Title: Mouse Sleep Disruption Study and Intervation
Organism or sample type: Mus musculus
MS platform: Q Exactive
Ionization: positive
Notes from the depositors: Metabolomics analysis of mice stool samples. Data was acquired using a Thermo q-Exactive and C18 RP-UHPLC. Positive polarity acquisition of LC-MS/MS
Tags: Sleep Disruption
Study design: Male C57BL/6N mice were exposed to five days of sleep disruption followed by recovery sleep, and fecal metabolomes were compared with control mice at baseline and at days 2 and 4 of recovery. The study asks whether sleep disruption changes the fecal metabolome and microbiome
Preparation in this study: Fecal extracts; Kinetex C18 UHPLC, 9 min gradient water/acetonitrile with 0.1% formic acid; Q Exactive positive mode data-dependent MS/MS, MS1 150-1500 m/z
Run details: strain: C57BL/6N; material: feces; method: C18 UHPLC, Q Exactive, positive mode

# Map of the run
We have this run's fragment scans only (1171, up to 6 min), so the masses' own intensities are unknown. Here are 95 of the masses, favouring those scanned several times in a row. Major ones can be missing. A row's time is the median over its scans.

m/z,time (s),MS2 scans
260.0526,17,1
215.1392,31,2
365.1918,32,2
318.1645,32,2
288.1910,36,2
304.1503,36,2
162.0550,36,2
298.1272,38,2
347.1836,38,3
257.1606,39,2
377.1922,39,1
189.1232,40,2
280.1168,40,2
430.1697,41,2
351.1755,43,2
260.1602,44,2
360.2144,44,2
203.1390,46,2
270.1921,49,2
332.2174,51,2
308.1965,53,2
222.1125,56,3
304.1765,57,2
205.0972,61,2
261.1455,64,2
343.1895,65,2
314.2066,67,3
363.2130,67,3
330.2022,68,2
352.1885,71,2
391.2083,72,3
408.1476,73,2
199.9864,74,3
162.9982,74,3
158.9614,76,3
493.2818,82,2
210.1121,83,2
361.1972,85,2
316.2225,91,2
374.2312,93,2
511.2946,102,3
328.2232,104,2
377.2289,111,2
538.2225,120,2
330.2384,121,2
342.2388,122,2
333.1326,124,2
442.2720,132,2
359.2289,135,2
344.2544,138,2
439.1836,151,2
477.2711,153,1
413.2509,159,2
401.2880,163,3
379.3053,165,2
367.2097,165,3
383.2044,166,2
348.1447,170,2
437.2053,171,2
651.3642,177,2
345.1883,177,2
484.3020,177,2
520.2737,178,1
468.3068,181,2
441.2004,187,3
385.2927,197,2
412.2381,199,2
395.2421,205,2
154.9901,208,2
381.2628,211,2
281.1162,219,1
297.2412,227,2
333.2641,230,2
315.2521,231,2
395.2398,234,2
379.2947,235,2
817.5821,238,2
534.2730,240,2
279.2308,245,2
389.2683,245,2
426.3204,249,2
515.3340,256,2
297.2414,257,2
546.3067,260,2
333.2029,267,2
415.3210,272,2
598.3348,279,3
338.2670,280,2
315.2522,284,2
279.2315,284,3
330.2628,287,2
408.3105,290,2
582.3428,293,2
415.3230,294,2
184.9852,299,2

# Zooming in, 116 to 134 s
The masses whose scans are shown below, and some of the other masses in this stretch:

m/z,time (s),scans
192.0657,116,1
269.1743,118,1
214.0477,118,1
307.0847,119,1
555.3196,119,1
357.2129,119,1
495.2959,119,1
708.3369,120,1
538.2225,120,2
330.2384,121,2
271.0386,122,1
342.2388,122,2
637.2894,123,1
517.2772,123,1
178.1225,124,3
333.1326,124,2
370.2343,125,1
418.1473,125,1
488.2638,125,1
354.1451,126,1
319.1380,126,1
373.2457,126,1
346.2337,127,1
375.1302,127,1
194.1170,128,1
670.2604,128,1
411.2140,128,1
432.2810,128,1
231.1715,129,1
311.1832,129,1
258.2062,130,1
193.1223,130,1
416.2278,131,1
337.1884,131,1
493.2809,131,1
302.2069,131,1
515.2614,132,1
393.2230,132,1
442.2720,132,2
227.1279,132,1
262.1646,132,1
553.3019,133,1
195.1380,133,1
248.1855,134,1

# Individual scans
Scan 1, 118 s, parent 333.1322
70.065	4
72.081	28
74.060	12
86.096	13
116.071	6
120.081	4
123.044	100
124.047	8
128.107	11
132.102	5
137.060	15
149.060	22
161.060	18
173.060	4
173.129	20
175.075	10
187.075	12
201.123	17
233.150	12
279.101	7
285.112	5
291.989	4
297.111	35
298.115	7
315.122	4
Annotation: Neutral losses: 2 H2O to 297.111, C6H10O4 to 187.075. Small ions: 116.071 C5H10NO2+, 86.096 C5H12N+, 74.060 C3H8NO+, 72.081 C4H10N+. Formula: undetermined. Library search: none.

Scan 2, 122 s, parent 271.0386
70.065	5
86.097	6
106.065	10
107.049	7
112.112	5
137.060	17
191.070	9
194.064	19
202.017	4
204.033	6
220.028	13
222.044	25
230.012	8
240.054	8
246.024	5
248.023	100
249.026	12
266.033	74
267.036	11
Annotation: Small ions: 106.065 C7H8N+, 70.065 C4H8N+. Formula: undetermined. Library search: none.

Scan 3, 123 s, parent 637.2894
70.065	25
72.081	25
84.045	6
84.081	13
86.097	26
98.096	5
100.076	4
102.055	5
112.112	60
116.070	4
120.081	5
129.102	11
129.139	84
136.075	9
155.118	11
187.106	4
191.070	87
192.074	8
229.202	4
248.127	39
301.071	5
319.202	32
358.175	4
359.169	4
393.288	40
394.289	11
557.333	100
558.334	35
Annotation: Neutral losses: SO3 to 557.333. Small ions: 129.139 C7H17N2+, 120.081 C8H10N+, 112.112 C7H14N+, 102.055 C4H8NO2+, 86.097 C5H12N+, 84.081 C5H10N+, 84.045 C4H6NO+, 72.081 C4H10N+, 70.065 C4H8N+. Formula: undetermined. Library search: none.

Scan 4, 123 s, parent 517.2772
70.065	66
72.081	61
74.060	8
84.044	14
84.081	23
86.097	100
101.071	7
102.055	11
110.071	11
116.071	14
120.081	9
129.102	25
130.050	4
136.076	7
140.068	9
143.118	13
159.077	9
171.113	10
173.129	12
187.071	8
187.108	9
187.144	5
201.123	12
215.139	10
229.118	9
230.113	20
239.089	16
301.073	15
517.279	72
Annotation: Best ion formula, uncertain: C28H38N4NaO4+. This ion alone may not settle the call. Estimated probability 0.71.
Assigned peaks:
  70.065 C4H8N+
  72.081 C4H10N+
  74.060 C3H8NO+
  84.044 C4H6NO+
  84.081 C5H10N+
  86.097 C5H12N+
  101.071 C4H9N2O+
  102.055 C4H8NO2+
  110.071 C5H8N3+
  116.071 C5H10NO2+
  120.081 C8H10N+
  129.102 C6H13N2O+
  130.050 C5H8NO3+
  136.076 C8H10NO+
  140.068 C5H11NNaO2+
  143.118 C7H15N2O+
  171.113 C8H15N2O2+
  187.144 C9H19N2O2+
  201.123 C9H17N2O3+
  239.089 C11H12N4NaO+
  517.279 C28H38N4NaO4+ precursor

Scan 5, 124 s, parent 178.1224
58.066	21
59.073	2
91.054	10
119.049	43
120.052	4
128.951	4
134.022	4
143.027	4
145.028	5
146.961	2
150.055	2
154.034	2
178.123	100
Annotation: [M]+ of C11H16NO, probably trimethyl(phenacyl)azanium, C[N+](C)(C)CC(=O)c1ccccc1. This scan alone may not settle the call. Estimated probability 0.72.
Chance of each structure for C11H16NO [M]+:
  trimethyl(phenacyl)azanium, C[N+](C)(C)CC(=O)c1ccccc1, p=0.72
  other, p=0.28
Assigned peaks:
  58.066 C3H8N+ dimethyliminium
  91.054 C7H7+ (C4H9NO lost)
  119.049 C8H7O+ (*CC(=O)c1ccccc1)
  178.123 C11H16NO+ precursor

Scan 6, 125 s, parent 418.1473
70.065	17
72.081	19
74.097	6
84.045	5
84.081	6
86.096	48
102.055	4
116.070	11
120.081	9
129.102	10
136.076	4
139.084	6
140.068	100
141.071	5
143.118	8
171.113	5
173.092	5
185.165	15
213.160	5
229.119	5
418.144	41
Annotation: Small ions: 120.081 C8H10N+, 116.070 C5H10NO2+, 86.096 C5H12N+, 84.081 C5H10N+, 74.097 C4H12N+, 72.081 C4H10N+, 70.065 C4H8N+. Formula: undetermined. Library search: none.

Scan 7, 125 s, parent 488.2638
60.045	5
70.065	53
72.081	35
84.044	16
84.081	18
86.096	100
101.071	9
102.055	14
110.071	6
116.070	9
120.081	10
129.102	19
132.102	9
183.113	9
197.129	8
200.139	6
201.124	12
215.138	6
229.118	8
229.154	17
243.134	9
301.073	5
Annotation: Small ions: 120.081 C8H10N+, 116.070 C5H10NO2+, 102.055 C4H8NO2+, 101.071 C4H9N2O+, 86.096 C5H12N+, 84.081 C5H10N+, 84.044 C4H6NO+, 72.081 C4H10N+, 70.065 C4H8N+, 60.045 C2H6NO+. Formula: undetermined. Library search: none.

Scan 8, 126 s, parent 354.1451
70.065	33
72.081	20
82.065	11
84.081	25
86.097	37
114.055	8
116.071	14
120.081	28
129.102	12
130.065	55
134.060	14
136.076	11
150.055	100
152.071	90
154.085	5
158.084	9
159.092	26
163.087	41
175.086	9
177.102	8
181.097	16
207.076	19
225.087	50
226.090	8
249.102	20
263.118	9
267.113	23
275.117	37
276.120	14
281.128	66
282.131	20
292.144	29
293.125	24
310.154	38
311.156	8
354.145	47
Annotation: Ion C19H20N3O4+, likely [M+H]+ of C19H19N3O4; structure open. Estimated probability 0.85.
Chance of each structure for C19H19N3O4 [M+H]+:
  Cc1ncc(CO)c(C2NC(C(=O)O)Cc3c2[nH]c2ccccc32)c1O, p=0.46
  Cc1ncc(CO)c(C=NC(Cc2c[nH]c3ccccc23)C(=O)O)c1O, p=0.09
  O=C(O)C1=CC(=CC=NC(Cc2c[nH]c3ccccc23)C(=O)O)CCN1, p=0.03
  other, p=0.42
Assigned peaks:
  70.065 C4H8N+
  72.081 C4H10N+
  82.065 C5H8N+
  84.081 C5H10N+
  86.097 C5H12N+
  114.055 C5H8NO2+
  116.071 C5H10NO2+
  120.081 C8H10N+
  129.102 C6H13N2O+
  130.065 C9H8N+
  134.060 C8H8NO+
  136.076 C8H10NO+
  150.055 C8H8NO2+
  152.071 C8H10NO2+
  154.085 C8H12NO2+
  159.092 C10H11N2+
  163.087 C9H11N2O+
  175.086 C10H11N2O+
  177.102 C10H13N2O+
  181.097 C9H13N2O2+
  207.076 C10H11N2O3+
  225.087 C10H13N2O4+
  249.102 C16H13N2O+
  263.118 C17H15N2O+ (C2H5NO3 lost)
  267.113 C16H15N2O2+ (C3H5NO2 lost)
  275.117 C18H15N2O+ (CH5NO3 lost)
  281.128 C17H17N2O2+ (C2H3NO2 lost)
  292.144 C18H18N3O+ (CH2O3 lost)
  310.154 C18H20N3O2+ (CO2 lost)
  354.145 C19H20N3O4+ precursor

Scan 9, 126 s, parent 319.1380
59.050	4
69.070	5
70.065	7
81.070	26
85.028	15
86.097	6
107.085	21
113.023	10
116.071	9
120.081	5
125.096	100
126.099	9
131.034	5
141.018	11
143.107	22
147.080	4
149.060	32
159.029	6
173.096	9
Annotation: The ion is C14H23O8+. This scan alone may not settle the call. Estimated probability 0.97.
Assigned peaks:
  59.050 C3H7O+
  69.070 C5H9+
  81.070 C6H9+
  85.028 C4H5O2+
  107.085 C8H11+
  113.023 C5H5O3+
  125.096 C8H13O+
  131.034 C5H7O4+
  141.018 C6H5O4+
  143.107 C8H15O2+
  147.080 C10H11O+
  149.060 C9H9O2+
  159.029 C6H7O5+
  173.096 C12H13O+

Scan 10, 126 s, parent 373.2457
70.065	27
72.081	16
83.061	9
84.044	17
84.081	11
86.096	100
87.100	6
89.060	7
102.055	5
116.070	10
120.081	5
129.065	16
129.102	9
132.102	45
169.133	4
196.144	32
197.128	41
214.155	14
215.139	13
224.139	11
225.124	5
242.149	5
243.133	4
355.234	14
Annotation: Best ion formula, uncertain: C17H33N4O5+. The call may need more than this one scan. Estimated probability 0.55.
Assigned peaks:
  70.065 C4H8N+
  72.081 C4H10N+
  83.061 C4H7N2+
  84.044 C4H6NO+
  84.081 C5H10N+
  86.096 C5H12N+
  102.055 C4H8NO2+
  116.070 C5H10NO2+
  120.081 C8H10N+
  129.065 C5H9N2O2+
  129.102 C6H13N2O+
  132.102 C6H14NO2+
  169.133 C9H17N2O+
  196.144 C10H18N3O+
  197.128 C10H17N2O2+
  214.155 C10H20N3O2+
  215.139 C10H19N2O3+
  224.139 C11H18N3O2+
  225.124 C11H17N2O3+
  242.149 C11H20N3O3+
  243.133 C11H19N2O4+
  355.234 C17H31N4O4+ (H2O lost)

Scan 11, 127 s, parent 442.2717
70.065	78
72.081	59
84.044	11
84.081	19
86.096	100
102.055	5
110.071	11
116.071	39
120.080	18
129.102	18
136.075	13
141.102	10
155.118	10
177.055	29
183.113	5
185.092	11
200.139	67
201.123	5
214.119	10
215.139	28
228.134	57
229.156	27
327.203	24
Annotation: Small ions: 120.080 C8H10N+, 116.071 C5H10NO2+, 86.096 C5H12N+, 84.081 C5H10N+, 84.044 C4H6NO+, 72.081 C4H10N+, 70.065 C4H8N+. Formula candidates: C22H40N3O4S+, score 0.10. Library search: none.

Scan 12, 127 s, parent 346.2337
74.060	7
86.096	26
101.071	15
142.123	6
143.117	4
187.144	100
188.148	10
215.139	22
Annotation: Ion C16H32N3O5+, likely [M+H]+ of C16H31N3O5; structure open. Estimated probability 0.98. Likely class: Polypeptides.
Chance of each structure for C16H31N3O5 [M+H]+:
  Thr-Ile-Ile, CCC(C)C(NC(=O)C(NC(=O)C(N)C(C)O)C(C)CC)C(=O)O, p=0.13
  Thr-Ile-Leu, CCC(C)C(NC(=O)C(N)C(C)O)C(=O)NC(CC(C)C)C(=O)O, p=0.07
  Thr-Leu-Ile, CCC(C)C(NC(=O)C(CC(C)C)NC(=O)C(N)C(C)O)C(=O)O, p=0.05
  other, p=0.75
Assigned peaks:
  74.060 C3H8NO+
  86.096 C5H12N+
  101.071 C4H9N2O+
  142.123 C8H16NO+
  143.117 C7H15N2O+
  187.144 C9H19N2O2+
  215.139 C10H19N2O3+

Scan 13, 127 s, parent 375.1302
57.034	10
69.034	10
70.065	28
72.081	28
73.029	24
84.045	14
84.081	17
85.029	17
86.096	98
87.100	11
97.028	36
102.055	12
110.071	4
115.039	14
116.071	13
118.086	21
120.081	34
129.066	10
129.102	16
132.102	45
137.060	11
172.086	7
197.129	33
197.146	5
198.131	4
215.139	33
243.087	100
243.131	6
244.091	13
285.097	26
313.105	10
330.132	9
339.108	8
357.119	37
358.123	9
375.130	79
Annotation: Best ion formula, uncertain: C17H19N4O6+. Estimated probability 0.68.
Chance of each structure for C17H18N4O6 [M+H]+:
  Vitamin B2 aldehyde, Cc1cc2nc3c(=O)[nH]c(=O)nc-3n(CC(O)C(O)C(O)C=O)c2cc1C, p=0.41
  Cc1cc2nc3c(=O)[nH]c(=O)nc-3n(CC3OC(O)C(O)C3O)c2cc1C, p=0.11
  Cc1cc2nc3c(=O)[nH]c(=O)nc-3n(C3OCC(O)C(O)C3O)c2cc1C, p=0.06
  other, p=0.42
Assigned peaks:
  57.034 C3H5O+
  69.034 C4H5O+
  70.065 C4H8N+
  72.081 C4H10N+
  73.029 C3H5O2+
  84.045 C4H6NO+
  84.081 C5H10N+
  85.029 C4H5O2+
  86.096 C5H12N+
  97.028 C5H5O2+
  102.055 C4H8NO2+
  110.071 C5H8N3+
  115.039 C5H7O3+
  116.071 C5H10NO2+
  118.086 C5H12NO2+
  120.081 C8H10N+
  129.066 C5H9N2O2+
  129.102 C6H13N2O+
  137.060 C8H9O2+
  172.086 C10H10N3+
  243.087 C12H11N4O2+
  285.097 C14H13N4O3+ (C3H6O3 lost)
  339.108 C17H15N4O4+ (2 H2O lost)
  357.119 C17H17N4O5+ (H2O lost)
  375.130 C17H19N4O6+ precursor

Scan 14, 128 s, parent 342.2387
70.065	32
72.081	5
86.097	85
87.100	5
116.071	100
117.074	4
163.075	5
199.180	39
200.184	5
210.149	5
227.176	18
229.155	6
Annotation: Tentatively Ile-Ile-Pro, CCC(C)C(N)C(=O)NC(C(=O)N1CCCC1C(=O)O)C(C)CC or a related isomer (C17H31N3O4, [M+H]+). Estimated probability 0.52.
Chance of each structure for C17H31N3O4 [M+H]+:
  Ile-Ile-Pro, CCC(C)C(N)C(=O)NC(C(=O)N1CCCC1C(=O)O)C(C)CC, p=0.25
  Ile-Leu-Pro, CCC(C)C(N)C(=O)NC(CC(C)C)C(=O)N1CCCC1C(=O)O, p=0.08
  Leu-Ile-Pro, CCC(C)C(NC(=O)C(N)CC(C)C)C(=O)N1CCCC1C(=O)O, p=0.05
  Leu-Leu-Pro, CC(C)CC(N)C(=O)NC(CC(C)C)C(=O)N1CCCC1C(=O)O, p=0.05
  other, p=0.57
Assigned peaks:
  70.065 C4H8N+
  72.081 C4H10N+
  86.097 C5H12N+
  116.071 C5H10NO2+
  163.075 C10H11O2+
  199.180 C11H23N2O+
  210.149 C12H20NO2+
  227.176 C12H23N2O2+
  229.155 C11H21N2O3+

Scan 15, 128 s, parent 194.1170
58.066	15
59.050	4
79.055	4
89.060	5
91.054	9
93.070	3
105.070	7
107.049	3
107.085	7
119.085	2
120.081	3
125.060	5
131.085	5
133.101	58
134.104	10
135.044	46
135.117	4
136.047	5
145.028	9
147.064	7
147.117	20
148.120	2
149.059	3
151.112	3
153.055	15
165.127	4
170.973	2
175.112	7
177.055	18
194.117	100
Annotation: Ion C11H16NO2+, likely [M+H]+ of C11H15NO2; structure open. Estimated probability 0.86.
Assigned peaks:
  58.066 C3H8N+
  59.050 C3H7O+
  79.055 C6H7+
  91.054 C7H7+
  93.070 C7H9+
  105.070 C8H9+ (C3H7NO2 lost)
  107.049 C7H7O+ (C4H9NO lost)
  107.085 C8H11+ (C3H5NO2 lost)
  119.085 C9H11+ (C2H5NO2 lost)
  120.081 C8H10N+ (C3H6O2 lost)
  125.060 C7H9O2+ (C4H7N lost)
  131.085 C10H11+ (CH5NO2 lost)
  133.101 C10H13+ (CH3NO2 lost)
  135.044 C8H7O2+ (C3H9N lost)
  135.117 C10H15+ (CHNO2 lost)
  149.059 C9H9O2+ (C2H7N lost)
  151.112 C10H15O+ (HNCO lost)
  194.117 C11H16NO2+ precursor

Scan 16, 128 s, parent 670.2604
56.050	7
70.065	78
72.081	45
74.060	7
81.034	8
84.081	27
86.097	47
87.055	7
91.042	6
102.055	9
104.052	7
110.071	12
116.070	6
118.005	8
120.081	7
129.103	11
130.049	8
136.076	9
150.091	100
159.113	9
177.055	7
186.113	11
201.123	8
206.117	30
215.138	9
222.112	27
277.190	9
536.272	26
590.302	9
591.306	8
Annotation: Small ions: 120.081 C8H10N+, 116.070 C5H10NO2+, 102.055 C4H8NO2+, 87.055 C3H7N2O+, 86.097 C5H12N+, 84.081 C5H10N+, 74.060 C3H8NO+, 72.081 C4H10N+, 70.065 C4H8N+, 56.050 C3H6N+. Formula: undetermined. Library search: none.

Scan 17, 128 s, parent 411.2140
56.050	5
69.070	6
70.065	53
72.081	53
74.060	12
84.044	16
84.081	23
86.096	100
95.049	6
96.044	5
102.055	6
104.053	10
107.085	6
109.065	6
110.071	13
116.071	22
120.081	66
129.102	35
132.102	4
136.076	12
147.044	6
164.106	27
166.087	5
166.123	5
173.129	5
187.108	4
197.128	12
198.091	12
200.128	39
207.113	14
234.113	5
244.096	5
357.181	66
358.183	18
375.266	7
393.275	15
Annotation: Ion C20H31N2O7+, likely [M+H]+ of C20H30N2O7; structure open. This scan alone may not settle the call. Estimated probability 0.74.
Assigned peaks:
  56.050 C3H6N+
  69.070 C5H9+
  70.065 C4H8N+
  72.081 C4H10N+
  74.060 C3H8NO+
  84.044 C4H6NO+
  84.081 C5H10N+
  86.096 C5H12N+
  95.049 C6H7O+
  96.044 C5H6NO+
  102.055 C4H8NO2+
  107.085 C8H11+
  109.065 C7H9O+
  116.071 C5H10NO2+
  120.081 C8H10N+
  129.102 C6H13N2O+
  132.102 C6H14NO2+
  136.076 C8H10NO+
  147.044 C9H7O2+
  164.106 C10H14NO+
  166.087 C9H12NO2+
  166.123 C10H16NO+
  173.129 C8H17N2O2+
  187.108 C8H15N2O3+
  197.128 C10H17N2O2+
  198.091 C13H12NO+
  200.128 C10H18NO3+
  207.113 C11H15N2O2+
  234.113 C13H16NO3+
  357.181 C20H25N2O4+ (3 H2O lost)

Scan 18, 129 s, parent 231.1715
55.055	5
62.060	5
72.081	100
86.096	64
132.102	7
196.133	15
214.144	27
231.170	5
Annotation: Ion C11H23N2O3+, likely [M+H]+ of C11H22N2O3; structure open. Estimated probability 1.00. Likely class: Carboxylic acids and derivatives.
Chance of each structure for C11H22N2O3 [M+H]+:
  Valylleucine, CC(C)CC(NC(=O)C(N)C(C)C)C(=O)O, p=0.17
  ValylIsoleucine, CCC(C)C(NC(=O)C(N)C(C)C)C(=O)O, p=0.11
  other, p=0.72
Assigned peaks:
  55.055 C4H7+
  62.060 C2H8NO+
  72.081 C4H10N+
  86.096 C5H12N+
  132.102 C6H14NO2+ (C5H9NO lost)
  196.133 C11H18NO2+ (H2O + NH3 lost)
  214.144 C11H20NO3+ (NH3 lost)
  231.170 C11H23N2O3+ precursor

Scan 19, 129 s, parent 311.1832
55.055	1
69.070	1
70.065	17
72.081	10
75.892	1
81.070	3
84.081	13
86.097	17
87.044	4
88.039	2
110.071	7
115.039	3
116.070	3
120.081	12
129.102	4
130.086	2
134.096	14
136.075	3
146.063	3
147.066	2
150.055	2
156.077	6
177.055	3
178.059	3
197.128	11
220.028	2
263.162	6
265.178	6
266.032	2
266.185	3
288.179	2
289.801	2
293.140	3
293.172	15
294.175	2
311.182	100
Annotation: Neutral losses: H2O to 293.172, CH2O2 to 265.178. Small ions: 134.096 C9H12N+, 120.081 C8H10N+, 116.070 C5H10NO2+, 115.039 C5H7O3+, 88.039 C3H6NO2+, 87.044 C4H7O2+, 86.097 C5H12N+, 84.081 C5H10N+, 81.070 C6H9+, 72.081 C4H10N+, 70.065 C4H8N+, 69.070 C5H9+, 55.055 C4H7+. Formula: undetermined. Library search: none.

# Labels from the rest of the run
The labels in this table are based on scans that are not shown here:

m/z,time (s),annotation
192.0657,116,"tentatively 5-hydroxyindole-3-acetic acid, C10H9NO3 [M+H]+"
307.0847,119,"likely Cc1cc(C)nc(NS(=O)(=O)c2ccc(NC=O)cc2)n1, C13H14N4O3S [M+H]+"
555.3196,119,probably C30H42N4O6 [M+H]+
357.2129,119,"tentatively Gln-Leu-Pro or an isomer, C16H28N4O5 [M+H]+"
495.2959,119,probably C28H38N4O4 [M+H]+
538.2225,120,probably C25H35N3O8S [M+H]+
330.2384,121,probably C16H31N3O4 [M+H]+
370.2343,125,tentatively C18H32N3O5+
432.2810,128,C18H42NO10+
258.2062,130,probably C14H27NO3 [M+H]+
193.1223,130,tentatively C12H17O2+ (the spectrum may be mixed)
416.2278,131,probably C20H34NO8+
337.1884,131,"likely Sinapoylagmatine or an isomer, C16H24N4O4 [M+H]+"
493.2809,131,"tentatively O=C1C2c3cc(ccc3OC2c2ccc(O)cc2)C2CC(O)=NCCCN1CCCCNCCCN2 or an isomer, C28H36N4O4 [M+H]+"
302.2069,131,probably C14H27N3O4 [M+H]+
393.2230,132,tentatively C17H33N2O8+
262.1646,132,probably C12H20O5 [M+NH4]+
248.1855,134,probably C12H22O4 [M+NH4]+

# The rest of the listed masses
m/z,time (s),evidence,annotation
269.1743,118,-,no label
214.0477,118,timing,probably [M+Na]+ of the molecule that gives 192.0657 (tentatively 5-hydroxyindole-3-acetic acid)
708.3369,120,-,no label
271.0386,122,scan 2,no label
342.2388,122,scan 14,"tentatively Ile-Ile-Pro or an isomer, C17H31N3O4 [M+H]+"
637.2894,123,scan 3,no label
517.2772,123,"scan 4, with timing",probably [M+Na]+ of the molecule that gives 495.2959 (C28H38N4O4)
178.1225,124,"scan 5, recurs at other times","likely trimethyl(phenacyl)azanium, C11H16NO [M]+ (perhaps background, or a peak's tail)"
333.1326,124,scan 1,no label
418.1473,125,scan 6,no label
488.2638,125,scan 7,no label
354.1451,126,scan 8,probably C19H19N3O4 [M+H]+
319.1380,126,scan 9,probably C14H23O8+
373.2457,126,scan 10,tentatively C17H33N4O5+
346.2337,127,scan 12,probably C16H31N3O5 [M+H]+
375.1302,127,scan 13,tentatively C17H19N4O6+
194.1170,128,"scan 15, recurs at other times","probably C11H15NO2 [M+H]+ (perhaps background, or a peak's tail)"
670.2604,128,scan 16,no label
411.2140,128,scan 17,probably C20H30N2O7 [M+H]+
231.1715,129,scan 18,probably C11H22N2O3 [M+H]+
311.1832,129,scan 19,no label
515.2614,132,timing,probably [M+Na]+ of the molecule that gives 493.2809 (C28H36N4O4)
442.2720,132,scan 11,no label
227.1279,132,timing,probably [M+H-H2O]+ of the molecule that gives 262.1646 (C12H20O5)
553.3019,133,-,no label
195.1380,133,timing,probably [M+H-2H2O]+ of the molecule that gives 248.1855 (C12H22O4)

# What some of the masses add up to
- At 116 s, 2 masses probably come from one molecule, tentatively 5-hydroxyindole-3-acetic acid (C10H9NO3): 192.0657 [M+H]+ and 214.0477 [M+Na]+.
- At 119 s, 2 masses probably come from one molecule, C28H38N4O4: 495.2959 [M+H]+ and 517.2772 [M+Na]+.
- At 131 s, 2 masses probably come from one molecule, tentatively O=C1C2c3cc(ccc3OC2c2ccc(O)cc2)C2CC(O)=NCCCN1CCCCNCCCN2 or an isomer (C28H36N4O4): 493.2809 [M+H]+ and 515.2614 [M+Na]+.
- At 132 s, 2 masses probably come from one molecule, C12H20O5: 262.1646 [M+NH4]+ and 227.1279 [M+H-H2O]+.
- At 134 s, 2 masses probably come from one molecule, C12H22O4: 248.1855 [M+NH4]+ and 195.1380 [M+H-2H2O]+.